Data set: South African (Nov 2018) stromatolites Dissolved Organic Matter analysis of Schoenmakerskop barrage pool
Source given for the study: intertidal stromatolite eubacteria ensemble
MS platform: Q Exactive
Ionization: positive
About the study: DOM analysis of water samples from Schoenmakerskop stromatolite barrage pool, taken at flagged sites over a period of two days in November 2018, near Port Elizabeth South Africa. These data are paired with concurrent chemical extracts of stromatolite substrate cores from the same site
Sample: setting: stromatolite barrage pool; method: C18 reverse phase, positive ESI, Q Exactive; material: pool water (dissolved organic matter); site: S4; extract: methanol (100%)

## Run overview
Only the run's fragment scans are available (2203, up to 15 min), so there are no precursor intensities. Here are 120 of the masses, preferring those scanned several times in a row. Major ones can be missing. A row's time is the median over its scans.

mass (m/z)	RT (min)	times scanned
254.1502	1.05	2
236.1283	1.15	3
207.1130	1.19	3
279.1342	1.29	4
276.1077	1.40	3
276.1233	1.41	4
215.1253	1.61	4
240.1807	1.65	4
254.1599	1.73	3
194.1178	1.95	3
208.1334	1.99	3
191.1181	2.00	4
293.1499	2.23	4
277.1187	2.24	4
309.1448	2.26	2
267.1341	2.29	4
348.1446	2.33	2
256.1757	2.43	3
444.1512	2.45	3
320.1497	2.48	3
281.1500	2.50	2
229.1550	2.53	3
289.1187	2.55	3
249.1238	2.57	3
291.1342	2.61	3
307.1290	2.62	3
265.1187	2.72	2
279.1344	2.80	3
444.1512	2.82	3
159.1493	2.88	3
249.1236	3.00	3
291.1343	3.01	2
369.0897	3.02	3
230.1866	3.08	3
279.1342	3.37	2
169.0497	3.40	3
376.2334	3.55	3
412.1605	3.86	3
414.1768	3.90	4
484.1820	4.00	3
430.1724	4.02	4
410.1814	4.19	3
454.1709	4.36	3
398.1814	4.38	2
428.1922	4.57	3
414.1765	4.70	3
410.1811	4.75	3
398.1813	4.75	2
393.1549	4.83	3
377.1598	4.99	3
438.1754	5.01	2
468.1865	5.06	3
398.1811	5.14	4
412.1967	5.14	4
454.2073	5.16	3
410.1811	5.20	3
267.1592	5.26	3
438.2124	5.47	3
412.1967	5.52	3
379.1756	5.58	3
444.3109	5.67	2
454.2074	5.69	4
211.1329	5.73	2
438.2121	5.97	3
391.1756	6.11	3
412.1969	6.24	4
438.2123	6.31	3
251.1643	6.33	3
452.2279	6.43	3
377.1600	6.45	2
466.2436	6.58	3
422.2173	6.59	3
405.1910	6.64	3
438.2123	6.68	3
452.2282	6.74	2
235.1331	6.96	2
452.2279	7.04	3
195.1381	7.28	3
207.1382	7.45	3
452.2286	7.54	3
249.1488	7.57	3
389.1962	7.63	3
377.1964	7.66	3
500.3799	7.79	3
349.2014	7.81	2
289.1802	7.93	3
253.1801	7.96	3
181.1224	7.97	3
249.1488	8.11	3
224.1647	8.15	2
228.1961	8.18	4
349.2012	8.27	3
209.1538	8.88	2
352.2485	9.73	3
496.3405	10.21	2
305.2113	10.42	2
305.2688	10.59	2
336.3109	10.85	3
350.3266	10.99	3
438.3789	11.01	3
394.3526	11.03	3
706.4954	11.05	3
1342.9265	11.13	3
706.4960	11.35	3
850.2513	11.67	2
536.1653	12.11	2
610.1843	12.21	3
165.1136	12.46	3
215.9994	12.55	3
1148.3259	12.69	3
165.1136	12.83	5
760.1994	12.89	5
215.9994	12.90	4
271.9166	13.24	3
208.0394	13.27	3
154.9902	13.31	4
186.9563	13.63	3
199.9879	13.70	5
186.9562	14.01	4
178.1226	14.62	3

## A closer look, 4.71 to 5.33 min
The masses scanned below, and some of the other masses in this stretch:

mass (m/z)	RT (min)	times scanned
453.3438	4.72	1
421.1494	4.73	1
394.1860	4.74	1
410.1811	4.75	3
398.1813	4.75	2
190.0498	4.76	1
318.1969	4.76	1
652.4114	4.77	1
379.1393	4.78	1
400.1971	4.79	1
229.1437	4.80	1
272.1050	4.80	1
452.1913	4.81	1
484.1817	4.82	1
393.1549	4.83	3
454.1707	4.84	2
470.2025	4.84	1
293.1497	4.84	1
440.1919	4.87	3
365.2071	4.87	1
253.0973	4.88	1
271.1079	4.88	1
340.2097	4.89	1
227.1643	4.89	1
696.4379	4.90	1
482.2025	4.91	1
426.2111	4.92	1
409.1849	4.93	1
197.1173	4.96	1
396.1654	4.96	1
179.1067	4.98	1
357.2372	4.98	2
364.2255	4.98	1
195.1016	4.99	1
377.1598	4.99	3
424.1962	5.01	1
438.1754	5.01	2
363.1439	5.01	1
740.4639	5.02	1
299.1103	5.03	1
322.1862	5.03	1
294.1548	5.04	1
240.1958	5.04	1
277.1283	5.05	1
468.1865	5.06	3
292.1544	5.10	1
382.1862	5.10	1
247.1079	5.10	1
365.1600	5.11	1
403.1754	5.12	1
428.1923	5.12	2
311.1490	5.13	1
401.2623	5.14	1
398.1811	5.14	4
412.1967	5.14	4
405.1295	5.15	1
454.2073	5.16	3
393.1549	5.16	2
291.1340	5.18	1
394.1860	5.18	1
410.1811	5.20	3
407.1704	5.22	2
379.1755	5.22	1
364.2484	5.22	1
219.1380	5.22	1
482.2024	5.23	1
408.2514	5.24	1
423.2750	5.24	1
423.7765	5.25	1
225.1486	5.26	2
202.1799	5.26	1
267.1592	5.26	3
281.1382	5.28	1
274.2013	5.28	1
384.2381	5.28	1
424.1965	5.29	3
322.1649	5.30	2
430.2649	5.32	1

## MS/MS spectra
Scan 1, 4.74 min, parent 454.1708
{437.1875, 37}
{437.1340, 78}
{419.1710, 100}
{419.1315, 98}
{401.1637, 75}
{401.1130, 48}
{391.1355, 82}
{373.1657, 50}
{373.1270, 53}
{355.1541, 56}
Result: Not annotated.

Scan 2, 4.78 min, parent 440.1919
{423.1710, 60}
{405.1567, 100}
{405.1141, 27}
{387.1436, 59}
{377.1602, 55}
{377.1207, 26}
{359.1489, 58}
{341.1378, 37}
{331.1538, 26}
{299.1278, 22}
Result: Likely formula C21H26O9 ([M+NH4]+, ion C21H30NO9+). Estimated probability 0.93.
Assigned peaks:
299.1278 = C18H19O4+
331.1538 = C19H23O5+
341.1378 = C20H21O5+
359.1489 = C20H23O6+
377.1602 = C20H25O7+ (CH5NO2 lost)
387.1436 = C21H23O7+ (2 H2O + NH3 lost)

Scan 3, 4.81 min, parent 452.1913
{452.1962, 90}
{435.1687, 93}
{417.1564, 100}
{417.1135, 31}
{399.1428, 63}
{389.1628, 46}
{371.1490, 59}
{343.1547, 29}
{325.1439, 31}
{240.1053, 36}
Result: No annotation.

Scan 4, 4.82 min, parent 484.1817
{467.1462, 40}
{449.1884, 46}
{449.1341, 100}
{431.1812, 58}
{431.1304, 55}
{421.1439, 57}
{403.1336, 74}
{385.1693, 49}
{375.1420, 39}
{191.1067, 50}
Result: Likely formula C22H26O11 ([M+NH4]+, ion C22H30NO11+).

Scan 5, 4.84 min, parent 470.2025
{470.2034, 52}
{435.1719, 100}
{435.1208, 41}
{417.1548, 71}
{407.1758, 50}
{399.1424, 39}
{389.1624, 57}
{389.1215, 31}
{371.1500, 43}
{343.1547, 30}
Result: Likely formula C22H28O10 ([M+NH4]+, ion C22H32NO10+). Estimated probability 0.91.
Assigned peaks:
343.1547 = C20H23O5+
371.1500 = C21H23O6+
417.1548 = C22H25O8+ (2 H2O + NH3 lost)
470.2034 = precursor

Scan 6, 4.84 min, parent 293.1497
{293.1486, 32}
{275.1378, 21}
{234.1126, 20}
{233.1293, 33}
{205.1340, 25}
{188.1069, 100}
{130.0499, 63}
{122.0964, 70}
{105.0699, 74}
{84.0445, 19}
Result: Tentatively 2-acetamido-5-oxo-5-(2-phenylethylamino)pentanoic acid, CC(=O)NC(CCC(=O)NCCc1ccccc1)C(=O)O (C15H20N2O4, [M+H]+). Estimated probability 0.70.
Structure candidates for C15H20N2O4 [M+H]+, most likely first:
70% 2-acetamido-5-oxo-5-(2-phenylethylamino)pentanoic acid, CC(=O)NC(CCC(=O)NCCc1ccccc1)C(=O)O
30% something else
Assigned peaks:
84.0445 = C4H6NO+
105.0699 = C8H9+
122.0964 = C8H12N+
130.0499 = C5H8NO3+
188.1069 = C12H14NO+
205.1340 = C12H17N2O+ (C3H4O3 lost)
233.1293 = C13H17N2O2+ (C2H4O2 lost)
234.1126 = C13H16NO3+ (C2H5NO lost)
293.1486 = precursor

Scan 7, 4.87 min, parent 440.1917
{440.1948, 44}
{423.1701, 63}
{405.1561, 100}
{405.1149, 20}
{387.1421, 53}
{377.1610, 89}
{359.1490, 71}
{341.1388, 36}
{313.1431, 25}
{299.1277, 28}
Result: Likely formula C21H26O9 ([M+NH4]+, ion C21H30NO9+).

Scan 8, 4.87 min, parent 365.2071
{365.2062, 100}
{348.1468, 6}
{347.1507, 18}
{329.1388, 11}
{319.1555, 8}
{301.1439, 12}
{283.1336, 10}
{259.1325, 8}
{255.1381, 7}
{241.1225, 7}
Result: Unknown.

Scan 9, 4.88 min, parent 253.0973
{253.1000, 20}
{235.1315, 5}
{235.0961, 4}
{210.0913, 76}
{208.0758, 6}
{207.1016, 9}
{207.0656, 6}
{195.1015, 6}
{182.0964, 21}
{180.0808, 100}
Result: Likely formula C15H12N2O2 ([M+H]+, ion C15H13N2O2+). Estimated probability 0.95.
Structure candidates for C15H12N2O2 [M+H]+, most likely first:
21% Oxcarbazepine, NC(=O)N1c2ccccc2CC(=O)c2ccccc21
7% Carbamazepine-10,11-epoxide, NC(=O)N1c2ccccc2C2OC2c2ccccc21
5% NC(=O)N1C2=CC3OC3C=C2C=Cc2ccccc21
67% something else
Assigned peaks:
180.0808 = C13H10N+ (C2H3NO2 lost)
182.0964 = C13H12N+ (C2HNO2 lost)
208.0758 = C14H10NO+ (CH3NO lost)
210.0913 = C14H12NO+ (HNCO lost)
253.1000 = precursor

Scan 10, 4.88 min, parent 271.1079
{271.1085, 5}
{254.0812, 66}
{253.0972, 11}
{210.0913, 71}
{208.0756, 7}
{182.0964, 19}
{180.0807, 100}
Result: Neutral formula C15H14N2O3 ([M+H]+); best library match 10,11-Dihydro-10,11-dihydroxycarbamazepine, SMILES NC(=O)N1c2ccccc2C(O)C(O)c2ccccc21.
Assigned peaks:
180.0807 = C13H10N+ (C2H5NO3 lost)
182.0964 = C13H12N+ (C2H3NO3 lost)
208.0756 = C14H10NO+ (CH5NO2 lost)
210.0913 = C14H12NO+ (CH3NO2 lost)
253.0972 = C15H13N2O2+ (H2O lost)
254.0812 = C15H12NO3+ (NH3 lost)
271.1085 = precursor

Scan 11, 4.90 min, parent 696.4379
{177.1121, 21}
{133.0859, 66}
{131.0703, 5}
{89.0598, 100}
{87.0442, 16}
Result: Likely HO-PEG15-OH, OCCOCCOCCOCCOCCOCCOCCOCCOCCOCCOCCOCCOCCOCCOCCO (C30H62O16, [M+NH4]+). Estimated probability 0.89.
Structure candidates for C30H62O16 [M+NH4]+, most likely first:
89% HO-PEG15-OH, OCCOCCOCCOCCOCCOCCOCCOCCOCCOCCOCCOCCOCCOCCOCCO
11% something else
Assigned peaks:
87.0442 = C4H7O2+
89.0598 = C4H9O2+ from *CCOCCO
131.0703 = C6H11O3+
133.0859 = C6H13O3+ from *CCOCCOCCO
177.1121 = C8H17O4+ from *CCOCCOCCOCCO

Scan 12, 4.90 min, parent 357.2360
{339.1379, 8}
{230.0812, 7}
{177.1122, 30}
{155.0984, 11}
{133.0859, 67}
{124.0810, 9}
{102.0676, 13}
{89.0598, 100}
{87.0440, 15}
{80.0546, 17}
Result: Small ions: 133.0859 C6H13O3+, 89.0598 C4H9O2+, 87.0440 C4H7O2+.

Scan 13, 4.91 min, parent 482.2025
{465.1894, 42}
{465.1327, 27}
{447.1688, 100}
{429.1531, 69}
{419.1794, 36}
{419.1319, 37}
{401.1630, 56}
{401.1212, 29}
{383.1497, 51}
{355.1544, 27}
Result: Best ion formula, uncertain: C23H32NO10+. Estimated probability 0.89.
Assigned peaks:
355.1544 = C21H23O5+
383.1497 = C22H23O6+
419.1794 = C18H29NO10+•
429.1531 = C23H25O8+ (2 H2O + NH3 lost)

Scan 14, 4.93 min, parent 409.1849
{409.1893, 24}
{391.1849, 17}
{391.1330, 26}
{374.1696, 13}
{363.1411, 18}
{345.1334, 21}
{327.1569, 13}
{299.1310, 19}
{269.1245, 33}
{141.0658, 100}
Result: Small ions: 141.0658 C6H9N2O2+.

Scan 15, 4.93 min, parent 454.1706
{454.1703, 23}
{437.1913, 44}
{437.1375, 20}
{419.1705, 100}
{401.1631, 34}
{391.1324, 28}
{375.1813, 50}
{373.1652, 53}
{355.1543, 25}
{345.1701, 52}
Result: Best ion formula, uncertain: C21H28NO10+.

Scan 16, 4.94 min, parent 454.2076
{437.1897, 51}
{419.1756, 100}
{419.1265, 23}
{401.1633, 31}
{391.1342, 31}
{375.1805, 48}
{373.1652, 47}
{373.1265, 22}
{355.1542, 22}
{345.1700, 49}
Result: Likely formula C22H28O9 ([M+NH4]+, ion C22H32NO9+).

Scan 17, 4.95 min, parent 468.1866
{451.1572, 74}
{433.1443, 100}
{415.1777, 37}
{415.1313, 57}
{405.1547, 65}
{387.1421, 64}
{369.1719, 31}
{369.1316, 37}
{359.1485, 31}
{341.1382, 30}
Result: Likely formula C22H26O10 ([M+NH4]+, ion C22H30NO10+). Estimated probability 0.88.
Assigned peaks:
341.1382 = C20H21O5+
359.1485 = C20H23O6+
405.1547 = C21H25O8+ (CH5NO2 lost)

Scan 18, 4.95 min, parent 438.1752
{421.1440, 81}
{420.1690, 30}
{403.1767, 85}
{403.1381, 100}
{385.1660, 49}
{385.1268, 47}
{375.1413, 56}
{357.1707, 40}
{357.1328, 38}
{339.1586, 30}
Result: Losses from the precursor: H2O + NH3 to 403.1381.

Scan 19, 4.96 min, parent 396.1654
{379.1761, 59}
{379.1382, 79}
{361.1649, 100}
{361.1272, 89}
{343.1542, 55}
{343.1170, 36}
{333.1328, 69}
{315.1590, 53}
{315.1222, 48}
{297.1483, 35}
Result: Likely formula C19H22O8 ([M+NH4]+, ion C19H26NO8+). Estimated probability 0.88.
Assigned peaks:
315.1222 = C18H19O5+
333.1328 = C18H21O6+ (CH5NO2 lost)
343.1170 = C19H19O6+ (2 H2O + NH3 lost)
361.1272 = C19H21O7+ (H2O + NH3 lost)
379.1382 = C19H23O8+ (NH3 lost)

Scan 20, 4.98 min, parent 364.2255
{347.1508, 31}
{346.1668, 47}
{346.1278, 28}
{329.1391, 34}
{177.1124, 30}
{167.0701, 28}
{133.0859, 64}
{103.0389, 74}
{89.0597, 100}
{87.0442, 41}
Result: Small ions: 133.0859 C6H13O3+, 103.0389 C4H7O3+, 89.0597 C4H9O2+, 87.0442 C4H7O2+.

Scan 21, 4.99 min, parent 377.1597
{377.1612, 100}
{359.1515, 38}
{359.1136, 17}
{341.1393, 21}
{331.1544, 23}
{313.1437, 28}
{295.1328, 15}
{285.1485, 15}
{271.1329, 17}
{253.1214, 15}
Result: Likely formula C20H24O7 ([M+H]+, ion C20H25O7+). Estimated probability 0.75.
Assigned peaks:
253.1214 = C17H17O2+
271.1329 = C17H19O3+
285.1485 = C18H21O3+ (C2H4O4 lost)
295.1328 = C19H19O3+
313.1437 = C19H21O4+ (CH2O2 + H2O lost)
331.1544 = C19H23O5+ (CH2O2 lost)
341.1393 = C20H21O5+ (2 H2O lost)
377.1612 = precursor

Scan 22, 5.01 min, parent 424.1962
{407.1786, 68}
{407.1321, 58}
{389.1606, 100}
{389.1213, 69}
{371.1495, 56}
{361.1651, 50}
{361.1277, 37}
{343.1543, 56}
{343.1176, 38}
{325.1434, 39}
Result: Likely formula C21H26O8 ([M+NH4]+, ion C21H30NO8+). Estimated probability 0.89.
Assigned peaks:
325.1434 = C20H21O4+
343.1176 = C19H19O6+
343.1543 = C20H23O5+
361.1277 = C19H21O7+
361.1651 = C20H25O6+ (CH5NO2 lost)
371.1495 = C21H23O6+ (2 H2O + NH3 lost)
389.1606 = C21H25O7+ (H2O + NH3 lost)

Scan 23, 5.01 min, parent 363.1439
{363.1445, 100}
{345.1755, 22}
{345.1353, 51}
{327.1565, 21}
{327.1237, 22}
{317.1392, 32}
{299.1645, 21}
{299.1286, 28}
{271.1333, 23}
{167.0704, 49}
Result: Likely formula C19H22O7 ([M+H]+, ion C19H23O7+). Estimated probability 0.92.
Structure candidates for C19H22O7 [M+H]+, most likely first:
31% Nagilactone C, CC(C)c1oc(=O)cc2c1C(O)C1OC(=O)C3(C)C(O)C4OC4C2(C)C13
7% Diosbulbin C, CC12CC(c3ccoc3)OC13CC(OC3=O)C1C(C(=O)O)CC(O)CC12
5% CC(CO)C1OC(=O)C=C2C3(C)CC4OC4C4(C)C(=O)OC(C34)C3OC213
57% something else
Assigned peaks:
167.0704 = C9H11O3+
271.1333 = C17H19O3+ (C2H4O4 lost)
299.1286 = C18H19O4+ (CH2O2 + H2O lost)
317.1392 = C18H21O5+ (CH2O2 lost)
327.1237 = C19H19O5+ (2 H2O lost)
363.1445 = precursor

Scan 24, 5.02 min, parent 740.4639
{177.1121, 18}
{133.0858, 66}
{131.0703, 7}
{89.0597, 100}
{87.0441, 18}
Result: Likely HO-PEG16-OH, OCCOCCOCCOCCOCCOCCOCCOCCOCCOCCOCCOCCOCCOCCOCCOCCO (C32H66O17, [M+NH4]+). Estimated probability 0.84.
Structure candidates for C32H66O17 [M+NH4]+, most likely first:
84% HO-PEG16-OH, OCCOCCOCCOCCOCCOCCOCCOCCOCCOCCOCCOCCOCCOCCOCCOCCO
16% something else
Assigned peaks:
87.0441 = C4H7O2+
89.0597 = C4H9O2+ from *CCOCCO
131.0703 = C6H11O3+
133.0858 = C6H13O3+ from *CCOCCOCCO
177.1121 = C8H17O4+ from *CCOCCOCCOCCO

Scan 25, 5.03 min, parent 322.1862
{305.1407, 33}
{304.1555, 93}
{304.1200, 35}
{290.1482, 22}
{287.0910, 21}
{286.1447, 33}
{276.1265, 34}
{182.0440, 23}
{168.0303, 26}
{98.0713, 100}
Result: Small ions: 98.0713 C4H8N3+.

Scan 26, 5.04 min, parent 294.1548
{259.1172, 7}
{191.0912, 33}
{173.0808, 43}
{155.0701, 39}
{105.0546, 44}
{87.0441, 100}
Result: Tentatively 3R-[3R-(3R-Hydroxybutyryloxy)-butyryloxy)buteric acid, CC(O)CC(=O)OC(C)CC(=O)OC(C)CC(=O)O (C12H20O7, [M+NH4]+). Estimated probability 0.70. Class: Carboxylic acids and derivatives.
Structure candidates for C12H20O7 [M+NH4]+, most likely first:
70% 3R-[3R-(3R-Hydroxybutyryloxy)-butyryloxy)buteric acid, CC(O)CC(=O)OC(C)CC(=O)OC(C)CC(=O)O
30% something else
Assigned peaks:
87.0441 = C4H7O2+
105.0546 = C4H9O3+
155.0701 = C8H11O3+
173.0808 = C8H13O4+
191.0912 = C8H15O5+
259.1172 = C12H19O6+ (H2O + NH3 lost)

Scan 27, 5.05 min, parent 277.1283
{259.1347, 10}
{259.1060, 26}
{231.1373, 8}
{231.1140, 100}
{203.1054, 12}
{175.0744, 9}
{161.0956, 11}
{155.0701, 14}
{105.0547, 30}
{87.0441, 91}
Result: Appears at about the same time as scan 26, and the two masses fit one molecule, C12H20O7, as [M+NH4]+ there and [M+H]+ here. The ion is then C12H21O7+.
Assigned peaks:
87.0441 = C4H7O2+
105.0547 = C4H9O3+
155.0701 = C8H11O3+
161.0956 = C11H13O+
175.0744 = C11H11O2+

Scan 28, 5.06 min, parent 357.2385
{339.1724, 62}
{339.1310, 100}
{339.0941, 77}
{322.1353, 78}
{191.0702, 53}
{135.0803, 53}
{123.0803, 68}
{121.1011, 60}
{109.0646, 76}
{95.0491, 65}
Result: The ion is C18H33N2O5+. A better scan would help confirm this. Estimated probability 0.95.
Assigned peaks:
95.0491 = C6H7O+
109.0646 = C7H9O+
123.0803 = C8H11O+
135.0803 = C9H11O+
191.0702 = C11H11O3+

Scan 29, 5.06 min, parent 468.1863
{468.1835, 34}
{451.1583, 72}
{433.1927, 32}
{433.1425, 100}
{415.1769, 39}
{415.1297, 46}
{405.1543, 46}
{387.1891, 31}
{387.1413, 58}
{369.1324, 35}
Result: Likely formula C22H26O10 ([M+NH4]+, ion C22H30NO10+). Estimated probability 0.88.
Assigned peaks:
369.1324 = C21H21O6+
405.1543 = C21H25O8+ (CH5NO2 lost)
451.1583 = C22H27O10+ (NH3 lost)
468.1835 = precursor

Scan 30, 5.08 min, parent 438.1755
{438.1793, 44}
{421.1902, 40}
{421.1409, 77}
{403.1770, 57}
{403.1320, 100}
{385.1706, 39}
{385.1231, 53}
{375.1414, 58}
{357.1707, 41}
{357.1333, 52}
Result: Unknown.

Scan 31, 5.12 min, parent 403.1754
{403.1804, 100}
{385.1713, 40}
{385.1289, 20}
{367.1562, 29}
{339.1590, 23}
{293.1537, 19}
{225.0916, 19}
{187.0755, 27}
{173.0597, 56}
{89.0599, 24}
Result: Losses from the precursor: CH2O2 + H2O to 339.1590. Small ions: 89.0599 C4H9O2+.

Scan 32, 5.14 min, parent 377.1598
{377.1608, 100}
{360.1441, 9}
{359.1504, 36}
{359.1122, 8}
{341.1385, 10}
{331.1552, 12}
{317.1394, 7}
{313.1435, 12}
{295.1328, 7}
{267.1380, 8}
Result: The ion is C20H25O7+. Estimated probability 1.00.
Assigned peaks:
267.1380 = C18H19O2+
295.1328 = C19H19O3+
313.1435 = C19H21O4+ (CH2O2 + H2O lost)
317.1394 = C18H21O5+ (C2H4O2 lost)
341.1385 = C20H21O5+ (2 H2O lost)
377.1608 = precursor

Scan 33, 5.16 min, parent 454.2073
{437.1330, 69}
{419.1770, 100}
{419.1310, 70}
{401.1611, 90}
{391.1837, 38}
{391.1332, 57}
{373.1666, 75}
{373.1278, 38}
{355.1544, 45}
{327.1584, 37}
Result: The ion is C22H32NO9+. Estimated probability 0.99.
Assigned peaks:
327.1584 = C20H23O4+
355.1544 = C21H23O5+
373.1278 = C20H21O7+
391.1837 = C17H29NO9+•

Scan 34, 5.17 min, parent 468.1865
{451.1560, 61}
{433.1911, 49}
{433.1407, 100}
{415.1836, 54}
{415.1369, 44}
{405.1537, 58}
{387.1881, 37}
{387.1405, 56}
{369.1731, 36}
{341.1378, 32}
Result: The ion is C22H30NO10+. Estimated probability 0.97.
Assigned peaks:
341.1378 = C20H21O5+
405.1537 = C21H25O8+ (CH5NO2 lost)
415.1836 = C19H29NO9+•

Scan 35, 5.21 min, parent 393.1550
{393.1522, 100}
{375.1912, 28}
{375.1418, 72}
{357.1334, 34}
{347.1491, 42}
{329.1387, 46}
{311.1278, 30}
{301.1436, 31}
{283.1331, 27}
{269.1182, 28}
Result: Likely formula C20H24O8 ([M+H]+, ion C20H25O8+). Estimated probability 0.85.
Assigned peaks:
283.1331 = C18H19O3+
301.1436 = C18H21O4+ (C2H4O4 lost)
311.1278 = C19H19O4+
329.1387 = C19H21O5+ (CH2O2 + H2O lost)
347.1491 = C19H23O6+ (CH2O2 lost)
357.1334 = C20H21O6+ (2 H2O lost)
393.1522 = precursor

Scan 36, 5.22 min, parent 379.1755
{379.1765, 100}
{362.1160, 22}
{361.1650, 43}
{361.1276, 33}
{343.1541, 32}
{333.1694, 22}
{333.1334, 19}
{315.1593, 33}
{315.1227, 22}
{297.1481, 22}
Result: Likely formula C20H26O7 ([M+H]+, ion C20H27O7+). Estimated probability 0.90.
Assigned peaks:
297.1481 = C19H21O3+
315.1227 = C18H19O5+
315.1593 = C19H23O4+ (CH2O2 + H2O lost)
333.1334 = C18H21O6+ (C2H6O lost)
333.1694 = C19H25O5+ (CH2O2 lost)
343.1541 = C20H23O5+ (2 H2O lost)
361.1650 = C20H25O6+ (H2O lost)
379.1765 = precursor

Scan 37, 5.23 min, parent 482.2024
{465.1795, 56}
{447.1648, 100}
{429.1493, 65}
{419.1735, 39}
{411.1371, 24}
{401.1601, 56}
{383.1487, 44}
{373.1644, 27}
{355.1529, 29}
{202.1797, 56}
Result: The ion is C23H32NO10+. Estimated probability 0.98.
Assigned peaks:
202.1797 = C11H24NO2+
355.1529 = C21H23O5+
373.1644 = C21H25O6+
383.1487 = C22H23O6+
401.1601 = C22H25O7+
447.1648 = C23H27O9+ (H2O + NH3 lost)

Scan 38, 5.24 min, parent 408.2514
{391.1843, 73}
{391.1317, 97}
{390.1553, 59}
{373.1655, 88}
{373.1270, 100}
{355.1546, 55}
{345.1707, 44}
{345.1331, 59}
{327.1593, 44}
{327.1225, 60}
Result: No annotation.

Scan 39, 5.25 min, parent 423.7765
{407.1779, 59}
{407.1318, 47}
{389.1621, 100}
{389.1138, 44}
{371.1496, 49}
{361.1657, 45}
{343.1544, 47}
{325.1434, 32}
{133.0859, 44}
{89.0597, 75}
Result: Small ions: 133.0859 C6H13O3+, 89.0597 C4H9O2+.

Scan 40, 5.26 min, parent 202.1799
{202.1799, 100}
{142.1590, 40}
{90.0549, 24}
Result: Likely formula C11H23NO2 ([M+H]+, ion C11H24NO2+). Estimated probability 0.97.
Assigned peaks:
90.0549 = C3H8NO2+
142.1590 = C9H20N+ (C2H4O2 lost)
202.1799 = precursor

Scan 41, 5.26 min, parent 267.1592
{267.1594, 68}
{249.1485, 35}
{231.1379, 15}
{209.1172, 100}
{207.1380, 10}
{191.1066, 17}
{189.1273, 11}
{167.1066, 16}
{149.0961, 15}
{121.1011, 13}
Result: The ion is C15H23O4+. Estimated probability 1.00.
Assigned peaks:
149.0961 = C10H13O+
167.1066 = C10H15O2+
189.1273 = C13H17O+ (C2H6O3 lost)
191.1066 = C12H15O2+ (C3H8O2 lost)
207.1380 = C13H19O2+ (C2H4O2 lost)
209.1172 = C12H17O3+ (C3H6O lost)
231.1379 = C15H19O2+ (2 H2O lost)
249.1485 = C15H21O3+ (H2O lost)
267.1594 = precursor

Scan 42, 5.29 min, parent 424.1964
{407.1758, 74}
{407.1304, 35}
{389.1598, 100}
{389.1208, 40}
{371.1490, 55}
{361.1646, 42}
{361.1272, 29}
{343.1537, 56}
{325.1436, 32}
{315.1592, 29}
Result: Likely formula C21H26O8 ([M+NH4]+, ion C21H30NO8+). Estimated probability 0.94.
Assigned peaks:
315.1592 = C19H23O4+
325.1436 = C20H21O4+
343.1537 = C20H23O5+
361.1272 = C19H21O7+
361.1646 = C20H25O6+ (CH5NO2 lost)
371.1490 = C21H23O6+ (2 H2O + NH3 lost)
389.1598 = C21H25O7+ (H2O + NH3 lost)

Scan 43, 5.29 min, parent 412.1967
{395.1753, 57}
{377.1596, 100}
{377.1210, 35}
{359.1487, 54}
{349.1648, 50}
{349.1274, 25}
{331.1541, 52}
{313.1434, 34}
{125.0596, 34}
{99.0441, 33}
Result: Likely formula C20H26O8 ([M+NH4]+, ion C20H30NO8+). Estimated probability 0.95.
Assigned peaks:
99.0441 = C5H7O2+
125.0596 = C7H9O2+
313.1434 = C19H21O4+
331.1541 = C19H23O5+
349.1274 = C18H21O7+
349.1648 = C19H25O6+ (CH5NO2 lost)
359.1487 = C20H23O6+ (2 H2O + NH3 lost)
377.1596 = C20H25O7+ (H2O + NH3 lost)

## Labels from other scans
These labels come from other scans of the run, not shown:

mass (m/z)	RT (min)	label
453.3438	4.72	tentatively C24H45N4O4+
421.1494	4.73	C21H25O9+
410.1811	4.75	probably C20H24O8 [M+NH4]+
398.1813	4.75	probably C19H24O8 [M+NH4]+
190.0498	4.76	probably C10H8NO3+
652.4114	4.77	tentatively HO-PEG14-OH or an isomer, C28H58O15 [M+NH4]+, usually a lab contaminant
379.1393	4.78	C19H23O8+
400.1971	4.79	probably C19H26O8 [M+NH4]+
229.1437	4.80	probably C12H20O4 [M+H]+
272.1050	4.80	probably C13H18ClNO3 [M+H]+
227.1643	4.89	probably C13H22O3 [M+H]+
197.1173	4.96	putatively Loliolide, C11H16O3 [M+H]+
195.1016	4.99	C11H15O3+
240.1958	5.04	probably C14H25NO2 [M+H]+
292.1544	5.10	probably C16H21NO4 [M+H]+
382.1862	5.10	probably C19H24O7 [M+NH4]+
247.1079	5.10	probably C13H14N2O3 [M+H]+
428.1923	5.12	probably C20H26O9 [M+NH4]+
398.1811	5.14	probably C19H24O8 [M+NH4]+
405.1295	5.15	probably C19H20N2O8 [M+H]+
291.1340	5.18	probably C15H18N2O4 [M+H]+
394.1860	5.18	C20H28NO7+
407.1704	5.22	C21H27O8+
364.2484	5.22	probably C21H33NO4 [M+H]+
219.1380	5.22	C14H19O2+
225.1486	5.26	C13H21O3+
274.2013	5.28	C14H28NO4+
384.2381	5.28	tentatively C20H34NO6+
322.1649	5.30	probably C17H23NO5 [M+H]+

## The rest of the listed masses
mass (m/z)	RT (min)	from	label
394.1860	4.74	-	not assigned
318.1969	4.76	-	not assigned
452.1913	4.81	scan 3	not assigned
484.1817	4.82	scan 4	probably C22H26O11 [M+NH4]+
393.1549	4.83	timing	probably [M+H]+ of the molecule that gives 410.1811 (C20H24O8)
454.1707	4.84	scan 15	tentatively C21H28NO10+
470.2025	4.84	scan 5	probably C22H28O10 [M+NH4]+
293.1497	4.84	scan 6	tentatively 2-acetamido-5-oxo-5-(2-phenylethylamino)pentanoic acid, C15H20N2O4 [M+H]+
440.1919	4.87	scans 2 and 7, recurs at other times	probably C21H26O9 [M+NH4]+ (perhaps background, or a peak's tail)
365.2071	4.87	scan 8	not assigned
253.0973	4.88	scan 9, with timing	probably [M+H-H2O]+ of the molecule that gives 271.1079 (putatively 10,11-Dihydro-10,11-dihydroxycarbamazepine)
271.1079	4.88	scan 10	putatively 10,11-Dihydro-10,11-dihydroxycarbamazepine, C15H14N2O3 [M+H]+
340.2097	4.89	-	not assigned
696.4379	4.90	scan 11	likely HO-PEG15-OH, C30H62O16 [M+NH4]+, usually a lab contaminant
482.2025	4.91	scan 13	tentatively C23H32NO10+
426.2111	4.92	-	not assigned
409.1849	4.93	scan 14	not assigned
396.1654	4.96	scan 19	probably C19H22O8 [M+NH4]+
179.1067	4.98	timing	probably [M+H-H2O]+ of the molecule that gives 197.1173 (putatively Loliolide)
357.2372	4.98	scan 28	probably C18H33N2O5+
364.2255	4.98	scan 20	not assigned
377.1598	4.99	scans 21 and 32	probably C20H24O7 [M+H]+
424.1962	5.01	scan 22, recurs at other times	probably C21H26O8 [M+NH4]+ (perhaps background, or a peak's tail)
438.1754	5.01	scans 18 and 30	not assigned
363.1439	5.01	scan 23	probably C19H22O7 [M+H]+
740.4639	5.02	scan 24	likely HO-PEG16-OH, C32H66O17 [M+NH4]+, usually a lab contaminant
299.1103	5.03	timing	probably [M+Na]+ of the molecule that gives 294.1548 (C12H20O7)
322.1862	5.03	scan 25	not assigned
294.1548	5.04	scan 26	tentatively 3R-[3R-(3R-Hydroxybutyryloxy)-butyryloxy)buteric acid, C12H20O7 [M+NH4]+
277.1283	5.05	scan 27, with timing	probably [M+H]+ of the molecule that gives 294.1548 (C12H20O7)
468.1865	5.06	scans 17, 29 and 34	probably C22H26O10 [M+NH4]+
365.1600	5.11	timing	probably [M+H]+ of the molecule that gives 382.1862 (C19H24O7)
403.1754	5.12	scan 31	not assigned
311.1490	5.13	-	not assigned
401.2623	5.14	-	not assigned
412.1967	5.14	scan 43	probably C20H26O8 [M+NH4]+
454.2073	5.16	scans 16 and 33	probably C22H28O9 [M+NH4]+
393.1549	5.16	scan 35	probably C20H24O8 [M+H]+
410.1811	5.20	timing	probably [M+NH4]+ of the molecule that gives 393.1549 (C20H24O8)
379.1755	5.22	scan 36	probably C20H26O7 [M+H]+
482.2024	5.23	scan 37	C23H32NO10+
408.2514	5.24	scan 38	not assigned
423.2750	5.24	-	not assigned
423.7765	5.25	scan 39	not assigned
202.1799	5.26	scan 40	probably C11H23NO2 [M+H]+
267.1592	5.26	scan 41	C15H23O4+
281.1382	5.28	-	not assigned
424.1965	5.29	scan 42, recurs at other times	probably C21H26O8 [M+NH4]+ (perhaps background, or a peak's tail)
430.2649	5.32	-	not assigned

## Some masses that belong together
- At 4.75 min, 2 masses probably come from one molecule, C20H24O8: 410.1811 [M+NH4]+ and 393.1549 [M+H]+.
- At 4.88 min, 2 masses probably come from one molecule, putatively 10,11-Dihydro-10,11-dihydroxycarbamazepine (C15H14N2O3): 271.1079 [M+H]+ and 253.0973 [M+H-H2O]+.
- At 4.96 min, 2 masses probably come from one molecule, putatively Loliolide (C11H16O3): 197.1173 [M+H]+ and 179.1067 [M+H-H2O]+.
- At 5.04 min, 3 masses probably come from one molecule, tentatively 3R-[3R-(3R-Hydroxybutyryloxy)-butyryloxy)buteric acid (C12H20O7): 294.1548 [M+NH4]+, 277.1283 [M+H]+ and 299.1103 [M+Na]+.
- At 5.10 min, 2 masses probably come from one molecule, C19H24O7: 382.1862 [M+NH4]+ and 365.1600 [M+H]+.
- At 5.16 min, 2 masses probably come from one molecule, C20H24O8: 393.1549 [M+H]+ and 410.1811 [M+NH4]+.